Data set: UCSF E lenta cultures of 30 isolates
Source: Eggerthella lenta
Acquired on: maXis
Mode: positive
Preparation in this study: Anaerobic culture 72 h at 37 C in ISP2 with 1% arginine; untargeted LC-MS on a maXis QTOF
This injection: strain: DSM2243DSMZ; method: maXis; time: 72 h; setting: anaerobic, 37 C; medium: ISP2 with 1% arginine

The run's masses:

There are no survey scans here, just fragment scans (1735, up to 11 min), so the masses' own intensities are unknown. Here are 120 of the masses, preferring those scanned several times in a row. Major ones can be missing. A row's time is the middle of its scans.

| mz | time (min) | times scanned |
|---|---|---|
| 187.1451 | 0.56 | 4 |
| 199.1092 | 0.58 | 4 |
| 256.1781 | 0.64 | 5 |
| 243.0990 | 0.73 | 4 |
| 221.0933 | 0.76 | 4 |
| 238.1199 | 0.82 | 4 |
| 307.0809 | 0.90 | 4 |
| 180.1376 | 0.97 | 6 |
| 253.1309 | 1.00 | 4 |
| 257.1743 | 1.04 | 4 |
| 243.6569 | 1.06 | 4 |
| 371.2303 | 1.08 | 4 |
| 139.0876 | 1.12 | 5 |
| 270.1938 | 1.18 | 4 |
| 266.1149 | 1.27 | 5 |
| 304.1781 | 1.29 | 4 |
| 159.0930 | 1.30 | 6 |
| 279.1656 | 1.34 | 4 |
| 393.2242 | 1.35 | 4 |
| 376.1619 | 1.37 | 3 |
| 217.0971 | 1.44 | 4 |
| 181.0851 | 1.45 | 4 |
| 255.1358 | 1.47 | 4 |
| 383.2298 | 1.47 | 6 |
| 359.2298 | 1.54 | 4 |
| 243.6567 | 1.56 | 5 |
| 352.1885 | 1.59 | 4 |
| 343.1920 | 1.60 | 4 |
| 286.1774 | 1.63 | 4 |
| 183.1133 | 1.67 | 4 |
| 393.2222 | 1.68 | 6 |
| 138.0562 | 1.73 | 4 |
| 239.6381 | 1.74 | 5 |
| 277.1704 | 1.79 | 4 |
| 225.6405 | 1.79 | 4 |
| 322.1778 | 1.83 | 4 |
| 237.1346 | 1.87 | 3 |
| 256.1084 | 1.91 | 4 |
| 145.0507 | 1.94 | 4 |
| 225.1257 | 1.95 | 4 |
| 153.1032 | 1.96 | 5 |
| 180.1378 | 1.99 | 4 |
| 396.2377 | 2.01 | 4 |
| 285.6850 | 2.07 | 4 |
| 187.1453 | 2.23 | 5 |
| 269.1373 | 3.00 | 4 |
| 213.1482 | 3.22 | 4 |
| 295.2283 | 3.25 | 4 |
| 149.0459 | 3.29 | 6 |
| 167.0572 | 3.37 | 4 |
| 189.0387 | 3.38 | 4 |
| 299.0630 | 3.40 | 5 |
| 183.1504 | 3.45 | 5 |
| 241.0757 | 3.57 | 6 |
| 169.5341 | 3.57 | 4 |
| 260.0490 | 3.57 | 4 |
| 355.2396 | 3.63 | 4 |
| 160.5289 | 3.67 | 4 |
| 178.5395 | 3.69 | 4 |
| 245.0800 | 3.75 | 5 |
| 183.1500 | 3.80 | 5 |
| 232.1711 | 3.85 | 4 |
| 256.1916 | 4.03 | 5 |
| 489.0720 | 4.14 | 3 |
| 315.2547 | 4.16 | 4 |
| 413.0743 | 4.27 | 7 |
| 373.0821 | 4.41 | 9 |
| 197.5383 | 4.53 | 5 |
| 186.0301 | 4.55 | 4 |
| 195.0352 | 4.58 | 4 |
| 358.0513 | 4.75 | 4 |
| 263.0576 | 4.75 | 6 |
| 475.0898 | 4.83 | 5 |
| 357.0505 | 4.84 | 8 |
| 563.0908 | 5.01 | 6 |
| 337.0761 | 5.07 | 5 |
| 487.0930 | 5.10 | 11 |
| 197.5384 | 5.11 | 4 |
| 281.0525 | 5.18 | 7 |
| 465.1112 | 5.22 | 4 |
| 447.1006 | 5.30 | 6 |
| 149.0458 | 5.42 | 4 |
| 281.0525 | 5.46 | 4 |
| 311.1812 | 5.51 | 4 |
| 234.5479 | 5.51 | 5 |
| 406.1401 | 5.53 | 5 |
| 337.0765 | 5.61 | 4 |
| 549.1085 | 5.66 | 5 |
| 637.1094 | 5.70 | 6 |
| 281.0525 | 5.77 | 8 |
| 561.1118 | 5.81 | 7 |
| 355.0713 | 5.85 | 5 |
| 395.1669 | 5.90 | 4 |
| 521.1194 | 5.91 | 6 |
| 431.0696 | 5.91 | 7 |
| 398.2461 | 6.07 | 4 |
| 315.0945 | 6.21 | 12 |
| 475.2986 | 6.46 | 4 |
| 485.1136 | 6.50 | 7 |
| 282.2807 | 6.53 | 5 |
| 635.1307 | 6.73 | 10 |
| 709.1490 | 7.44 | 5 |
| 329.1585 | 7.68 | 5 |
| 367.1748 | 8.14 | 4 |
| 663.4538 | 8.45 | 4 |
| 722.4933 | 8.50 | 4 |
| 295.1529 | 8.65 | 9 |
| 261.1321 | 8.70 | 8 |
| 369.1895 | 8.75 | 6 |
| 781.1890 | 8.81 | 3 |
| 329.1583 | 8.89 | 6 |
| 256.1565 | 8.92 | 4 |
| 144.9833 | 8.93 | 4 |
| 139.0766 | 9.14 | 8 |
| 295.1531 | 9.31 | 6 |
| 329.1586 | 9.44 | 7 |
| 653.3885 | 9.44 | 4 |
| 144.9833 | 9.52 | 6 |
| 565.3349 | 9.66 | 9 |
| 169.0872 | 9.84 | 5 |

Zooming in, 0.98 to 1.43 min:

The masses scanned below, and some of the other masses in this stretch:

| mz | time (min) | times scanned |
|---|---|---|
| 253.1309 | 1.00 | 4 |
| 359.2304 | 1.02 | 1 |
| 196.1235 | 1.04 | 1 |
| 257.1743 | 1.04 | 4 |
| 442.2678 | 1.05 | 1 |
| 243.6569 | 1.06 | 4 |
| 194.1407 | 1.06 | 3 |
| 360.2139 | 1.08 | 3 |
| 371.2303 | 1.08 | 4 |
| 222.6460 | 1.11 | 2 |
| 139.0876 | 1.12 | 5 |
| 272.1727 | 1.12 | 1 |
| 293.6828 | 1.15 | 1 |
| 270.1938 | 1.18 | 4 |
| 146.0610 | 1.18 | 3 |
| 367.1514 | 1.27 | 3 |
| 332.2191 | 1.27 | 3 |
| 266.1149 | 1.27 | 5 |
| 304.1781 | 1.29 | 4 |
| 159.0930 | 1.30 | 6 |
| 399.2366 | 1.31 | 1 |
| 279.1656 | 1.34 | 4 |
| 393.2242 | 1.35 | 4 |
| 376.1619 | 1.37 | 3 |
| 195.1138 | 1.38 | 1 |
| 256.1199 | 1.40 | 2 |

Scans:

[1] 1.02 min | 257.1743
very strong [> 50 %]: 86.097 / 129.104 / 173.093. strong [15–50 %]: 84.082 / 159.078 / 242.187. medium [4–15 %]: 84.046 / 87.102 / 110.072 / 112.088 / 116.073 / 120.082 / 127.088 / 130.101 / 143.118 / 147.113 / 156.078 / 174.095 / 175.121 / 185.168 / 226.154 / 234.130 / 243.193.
Low-mass fragments fit 86.097 C5H12N+, 84.082 C5H10N+. Possible markers: 86.097 (leucine or isoleucine immonium), 84.082 (lysine or pipecolate immonium).

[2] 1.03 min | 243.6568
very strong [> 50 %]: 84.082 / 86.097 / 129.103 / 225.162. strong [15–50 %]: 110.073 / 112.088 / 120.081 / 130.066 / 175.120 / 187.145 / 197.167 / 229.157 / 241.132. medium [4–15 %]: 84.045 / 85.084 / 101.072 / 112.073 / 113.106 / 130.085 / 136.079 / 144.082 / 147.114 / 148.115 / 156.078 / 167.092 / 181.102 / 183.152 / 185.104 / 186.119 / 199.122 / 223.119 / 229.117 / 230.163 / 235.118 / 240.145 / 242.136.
Unknown.

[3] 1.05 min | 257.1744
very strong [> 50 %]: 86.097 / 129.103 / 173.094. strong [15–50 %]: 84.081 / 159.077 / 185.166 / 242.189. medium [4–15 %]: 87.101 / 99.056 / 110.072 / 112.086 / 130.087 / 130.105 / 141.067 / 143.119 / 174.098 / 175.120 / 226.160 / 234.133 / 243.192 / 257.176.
Low-mass fragments fit 86.097 C5H12N+, 84.081 C5H10N+. Possible markers: 86.097 (leucine or isoleucine immonium), 84.081 (lysine or pipecolate immonium).

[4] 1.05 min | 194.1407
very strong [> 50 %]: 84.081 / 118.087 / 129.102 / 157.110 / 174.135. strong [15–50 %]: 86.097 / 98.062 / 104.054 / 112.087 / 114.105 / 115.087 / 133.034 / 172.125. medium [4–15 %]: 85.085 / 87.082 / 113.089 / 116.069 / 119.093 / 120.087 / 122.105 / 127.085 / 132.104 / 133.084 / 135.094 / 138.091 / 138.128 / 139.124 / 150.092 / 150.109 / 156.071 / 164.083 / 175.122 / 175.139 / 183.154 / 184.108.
Mass differences fit HF to 174.135. Low-mass fragments fit 139.124 C8H15N2+, 138.128 C9H16N+, 118.087 C5H12NO2+, 115.087 C5H11N2O+, 86.097 C5H12N+. Possible markers: 86.097 (leucine or isoleucine immonium).

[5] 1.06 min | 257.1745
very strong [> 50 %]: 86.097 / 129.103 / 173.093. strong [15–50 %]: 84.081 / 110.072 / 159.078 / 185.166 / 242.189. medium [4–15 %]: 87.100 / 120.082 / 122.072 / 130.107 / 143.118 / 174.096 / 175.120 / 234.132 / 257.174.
Low-mass fragments fit 120.082 C8H10N+, 86.097 C5H12N+, 84.081 C5H10N+. Possible markers: 86.097 (leucine or isoleucine immonium), 84.081 (lysine or pipecolate immonium).

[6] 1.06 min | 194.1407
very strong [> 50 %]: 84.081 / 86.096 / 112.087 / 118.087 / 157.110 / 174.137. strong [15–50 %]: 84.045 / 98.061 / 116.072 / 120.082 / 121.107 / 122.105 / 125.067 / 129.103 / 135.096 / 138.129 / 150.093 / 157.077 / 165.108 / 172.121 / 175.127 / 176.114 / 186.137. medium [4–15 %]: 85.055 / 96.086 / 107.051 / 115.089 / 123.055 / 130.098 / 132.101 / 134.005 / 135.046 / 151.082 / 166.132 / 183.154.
Ion formula probably C9H16N5+. This spectrum alone may not be enough to confirm it. Much of the strong signal is not assigned to this ion.

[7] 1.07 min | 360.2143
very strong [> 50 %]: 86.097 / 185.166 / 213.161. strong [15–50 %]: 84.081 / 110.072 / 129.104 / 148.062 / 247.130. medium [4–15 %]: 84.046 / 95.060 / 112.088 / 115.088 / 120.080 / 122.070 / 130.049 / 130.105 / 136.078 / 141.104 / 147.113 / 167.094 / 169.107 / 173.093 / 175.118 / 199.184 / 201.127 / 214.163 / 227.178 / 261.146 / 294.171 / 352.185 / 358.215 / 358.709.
Fragment formulas: 213.161 C11H21N2O2+, 185.166 C10H21N2O+, 86.097 C5H12N+, 84.081 C5H10N+. Ion C16H30N3O6+, likely [M+H]+ of C16H29N3O6; structure open. (p = 0.95). Likely class: Polypeptides.
Structure candidates for C16H29N3O6 [M+H]+, most likely first: Leu-Val-Glu, CC(C)CC(N)C(=O)NC(C(=O)NC(CCC(=O)O)C(=O)O)C(C)C: 18%; Ile-Val-Glu, CCC(C)C(N)C(=O)NC(C(=O)NC(CCC(=O)O)C(=O)O)C(C)C: 9%; Val-Leu-Glu, CC(C)CC(NC(=O)C(N)C(C)C)C(=O)NC(CCC(=O)O)C(=O)O: 4%; other: 69%

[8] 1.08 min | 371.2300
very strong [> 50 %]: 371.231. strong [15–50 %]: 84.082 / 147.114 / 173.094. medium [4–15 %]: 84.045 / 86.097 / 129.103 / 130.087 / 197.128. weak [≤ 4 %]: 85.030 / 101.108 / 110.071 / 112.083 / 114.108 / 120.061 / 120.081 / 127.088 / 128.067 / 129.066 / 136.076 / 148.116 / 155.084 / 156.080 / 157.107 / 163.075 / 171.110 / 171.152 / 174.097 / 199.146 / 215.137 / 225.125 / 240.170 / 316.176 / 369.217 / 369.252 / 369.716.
Assigned product ions: 197.128 C10H17N2O2+, 130.087 C6H12NO2+, 129.103 C6H13N2O+, 86.097 C5H12N+, 84.082 C5H10N+, 84.045 C4H6NO+. Composition C17H31N4O5+; not identified further. (p = 1.00).
Structure candidates, most likely first: Pyroglutamylisoleucyllysine, CCC(C)C(NC(=O)C1CCC(=O)N1)C(=O)NC(CCCCN)C(=O)O as [M+H]+: 21%; PyroGlu-Leu-Lys, CC(C)CC(NC(=O)C1CCC(=O)N1)C(=O)NC(CCCCN)C(=O)O as [M+H]+: 7%; glutamylisoleucyllysine, CCC(C)C(NC(=O)C(N)CCC(=O)O)C(=O)NC(CCCCN)C(=O)O as [M+H-H2O]+: 4%; glutamylleucyllysine, CC(C)CC(NC(=O)C(N)CCC(=O)O)C(=O)NC(CCCCN)C(=O)O as [M+H-H2O]+: 4%; other: 64%

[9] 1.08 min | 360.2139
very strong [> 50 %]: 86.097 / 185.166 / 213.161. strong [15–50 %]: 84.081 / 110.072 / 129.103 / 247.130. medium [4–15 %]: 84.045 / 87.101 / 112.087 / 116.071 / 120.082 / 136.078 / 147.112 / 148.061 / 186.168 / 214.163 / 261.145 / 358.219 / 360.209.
Peaks explained: 213.161 C11H21N2O2+, 185.166 C10H21N2O+, 86.097 C5H12N+. Ion C16H30N3O6+, likely [M+H]+ of C16H29N3O6; structure open. (p = 0.96). Likely class: Polypeptides.
Structure candidates for C16H29N3O6 [M+H]+, most likely first: Leu-Val-Glu, CC(C)CC(N)C(=O)NC(C(=O)NC(CCC(=O)O)C(=O)O)C(C)C: 18%; Ile-Val-Glu, CCC(C)C(N)C(=O)NC(C(=O)NC(CCC(=O)O)C(=O)O)C(C)C: 9%; Val-Leu-Glu, CC(C)CC(NC(=O)C(N)C(C)C)C(=O)NC(CCC(=O)O)C(=O)O: 4%; other: 69%

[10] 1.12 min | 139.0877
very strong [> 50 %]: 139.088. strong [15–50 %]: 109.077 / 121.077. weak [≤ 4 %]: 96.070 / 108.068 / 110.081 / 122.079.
Assigned ions: 121.077 C7H9N2+, 109.077 C6H9N2+. Ion C7H11N2O+, likely [M+H]+ of C7H10N2O; structure open. (p = 0.93).
Structure candidates for C7H10N2O [M+H]+, most likely first: 2-(3-methylpyrazin-2-yl)ethanol, Cc1nccnc1CCO: 30%; 2-(6-methylpyrazin-2-yl)ethanol, Cc1cncc(CCO)n1: 21%; 2-(5-methylpyrazin-2-yl)ethanol, Cc1cnc(CCO)cn1: 5%; 3-(2-methyl-1H-imidazol-5-yl)prop-2-en-1-ol, Cc1ncc(C=CCO)[nH]1: 3%; other: 41%

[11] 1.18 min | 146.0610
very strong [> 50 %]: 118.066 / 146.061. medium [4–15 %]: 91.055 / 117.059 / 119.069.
Fragment formulas: 118.066 C8H8N+, 91.055 C7H7+. Composition C9H8NO+; not identified further. (p = 1.00)

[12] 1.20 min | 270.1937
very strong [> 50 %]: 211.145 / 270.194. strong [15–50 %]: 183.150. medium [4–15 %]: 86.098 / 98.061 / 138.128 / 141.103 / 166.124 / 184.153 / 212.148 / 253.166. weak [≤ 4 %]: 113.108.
Fragment formulas: 211.145 C11H19N2O2+, 183.150 C10H19N2O+, 98.061 C5H8NO+. Ion C12H24N5O2+, likely [M+H]+ of C12H23N5O2; structure open. (p = 0.97). Likely class: Carboxylic acids and derivatives.
Structure candidates for C12H23N5O2 [M+H]+, most likely first: cyclo(L-Leu-Arg), CC(C)CC1NC(=O)C(CCCNC(=N)N)NC1=O: 44%; CCC(C)C1NC(=O)C(CCCNC(=N)N)NC1=O (in silico): 7%; other: 49%

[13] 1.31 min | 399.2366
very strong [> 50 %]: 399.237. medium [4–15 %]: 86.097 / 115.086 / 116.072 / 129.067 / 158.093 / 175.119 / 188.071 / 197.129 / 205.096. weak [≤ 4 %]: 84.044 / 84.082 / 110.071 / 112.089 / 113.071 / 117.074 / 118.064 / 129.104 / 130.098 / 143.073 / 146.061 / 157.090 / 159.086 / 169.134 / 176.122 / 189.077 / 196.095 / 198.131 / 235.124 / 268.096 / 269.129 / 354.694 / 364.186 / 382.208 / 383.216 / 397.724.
Fragment formulas: 197.129 C10H17N2O2+, 188.071 C11H10NO2+, 158.093 C6H12N3O2+, 86.097 C5H12N+. Ion C17H31N6O5+, likely [M+H]+ of C17H30N6O5; structure open. (p = 0.90).
Structure candidates for C17H30N6O5 [M+H]+, most likely first: CC(C)CC(NC(=O)C1CCC(=O)N1)C(=O)NC(CCCN=C(N)N)C(=O)O: 13%; Pyroglutamylisoleucylarginine, CCC(C)C(NC(=O)C1CCC(=O)N1)C(=O)NC(CCCN=C(N)N)C(=O)O: 8%; other: 79%

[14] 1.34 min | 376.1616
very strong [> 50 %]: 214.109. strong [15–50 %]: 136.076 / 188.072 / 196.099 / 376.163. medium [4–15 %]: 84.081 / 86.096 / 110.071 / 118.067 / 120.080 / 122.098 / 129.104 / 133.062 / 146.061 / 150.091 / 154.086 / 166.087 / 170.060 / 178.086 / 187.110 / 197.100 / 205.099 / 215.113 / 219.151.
Tentative formulas, best first: C17H22N5O5+, score 0.09. Mass differences fit C6H10O5 to 214.109, C6H12O6 to 196.099. Low-mass fragments fit 120.080 C8H10N+, 110.071 C5H8N3+, 86.096 C5H12N+, 84.081 C5H10N+.

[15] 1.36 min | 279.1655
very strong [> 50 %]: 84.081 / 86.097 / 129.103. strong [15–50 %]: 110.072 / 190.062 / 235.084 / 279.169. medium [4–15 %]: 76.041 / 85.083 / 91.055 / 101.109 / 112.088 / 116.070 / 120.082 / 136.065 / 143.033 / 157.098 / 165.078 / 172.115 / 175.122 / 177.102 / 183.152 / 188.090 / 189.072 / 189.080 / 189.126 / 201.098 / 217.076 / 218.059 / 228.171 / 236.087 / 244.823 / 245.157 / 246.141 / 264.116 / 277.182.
Low-mass fragments fit 129.103 C6H13N2O+, 120.082 C8H10N+, 116.070 C5H10NO2+, 86.097 C5H12N+, 84.081 C5H10N+. Possible markers: 86.097 (leucine or isoleucine immonium), 84.081 (lysine or pipecolate immonium).

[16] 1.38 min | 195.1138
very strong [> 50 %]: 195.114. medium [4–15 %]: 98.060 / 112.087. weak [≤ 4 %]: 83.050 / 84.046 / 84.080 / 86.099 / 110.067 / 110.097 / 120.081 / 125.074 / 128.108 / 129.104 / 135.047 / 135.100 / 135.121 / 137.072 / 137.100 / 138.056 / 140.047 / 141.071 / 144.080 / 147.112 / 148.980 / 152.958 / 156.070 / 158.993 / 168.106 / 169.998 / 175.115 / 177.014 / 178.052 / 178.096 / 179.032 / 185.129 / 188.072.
Ion formula probably C10H15N2O2+.

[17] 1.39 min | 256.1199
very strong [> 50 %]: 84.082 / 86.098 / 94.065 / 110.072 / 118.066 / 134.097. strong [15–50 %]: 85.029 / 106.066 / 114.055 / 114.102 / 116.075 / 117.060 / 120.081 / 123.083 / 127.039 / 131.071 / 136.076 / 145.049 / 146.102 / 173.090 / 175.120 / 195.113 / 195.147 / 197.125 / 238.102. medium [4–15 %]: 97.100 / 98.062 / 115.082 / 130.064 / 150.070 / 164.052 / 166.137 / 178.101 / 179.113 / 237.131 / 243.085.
Ion formula probably C12H18NO5+. A better scan would help confirm this. (p = 0.75).
Structure candidates for C12H17NO5 [M+H]+, most likely first: N-phenyl-glucopyranosylamine, OCC1OC(Nc2ccccc2)C(O)C(O)C1O: 24%; 2-anilino-2-(hydroxymethyl)oxane-3,4,5-triol, OCC1(Nc2ccccc2)OCC(O)C(O)C1O: 3%; other: 73%

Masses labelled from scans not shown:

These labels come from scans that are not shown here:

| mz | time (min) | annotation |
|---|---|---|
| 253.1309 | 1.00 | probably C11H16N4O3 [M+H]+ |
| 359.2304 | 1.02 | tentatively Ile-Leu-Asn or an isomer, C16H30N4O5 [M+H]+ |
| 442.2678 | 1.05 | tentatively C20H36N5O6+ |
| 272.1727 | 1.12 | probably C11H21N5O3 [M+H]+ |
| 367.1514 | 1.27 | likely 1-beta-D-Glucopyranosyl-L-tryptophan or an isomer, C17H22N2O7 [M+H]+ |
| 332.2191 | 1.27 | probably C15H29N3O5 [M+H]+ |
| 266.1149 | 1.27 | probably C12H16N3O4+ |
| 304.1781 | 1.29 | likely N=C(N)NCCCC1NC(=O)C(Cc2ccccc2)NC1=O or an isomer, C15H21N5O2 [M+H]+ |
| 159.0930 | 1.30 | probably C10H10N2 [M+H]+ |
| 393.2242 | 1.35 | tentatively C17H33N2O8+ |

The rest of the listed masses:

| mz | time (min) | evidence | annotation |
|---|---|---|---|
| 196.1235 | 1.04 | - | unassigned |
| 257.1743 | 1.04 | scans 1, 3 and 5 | unassigned |
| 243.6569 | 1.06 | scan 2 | unassigned |
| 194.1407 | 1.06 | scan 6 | tentatively C9H16N5+ (the spectrum may be mixed) |
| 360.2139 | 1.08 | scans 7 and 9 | probably C16H29N3O6 [M+H]+ |
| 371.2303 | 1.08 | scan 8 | C17H31N4O5+ |
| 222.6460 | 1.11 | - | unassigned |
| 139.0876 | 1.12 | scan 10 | probably C7H10N2O [M+H]+ |
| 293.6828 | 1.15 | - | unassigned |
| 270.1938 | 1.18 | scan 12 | probably C12H23N5O2 [M+H]+ |
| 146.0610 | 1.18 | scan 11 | C9H8NO+ |
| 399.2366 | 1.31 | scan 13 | probably C17H30N6O5 [M+H]+ |
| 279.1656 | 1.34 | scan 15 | unassigned |
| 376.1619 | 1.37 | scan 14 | unassigned |
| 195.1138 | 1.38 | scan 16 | tentatively C10H15N2O2+ |
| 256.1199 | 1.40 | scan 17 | tentatively C12H18NO5+ |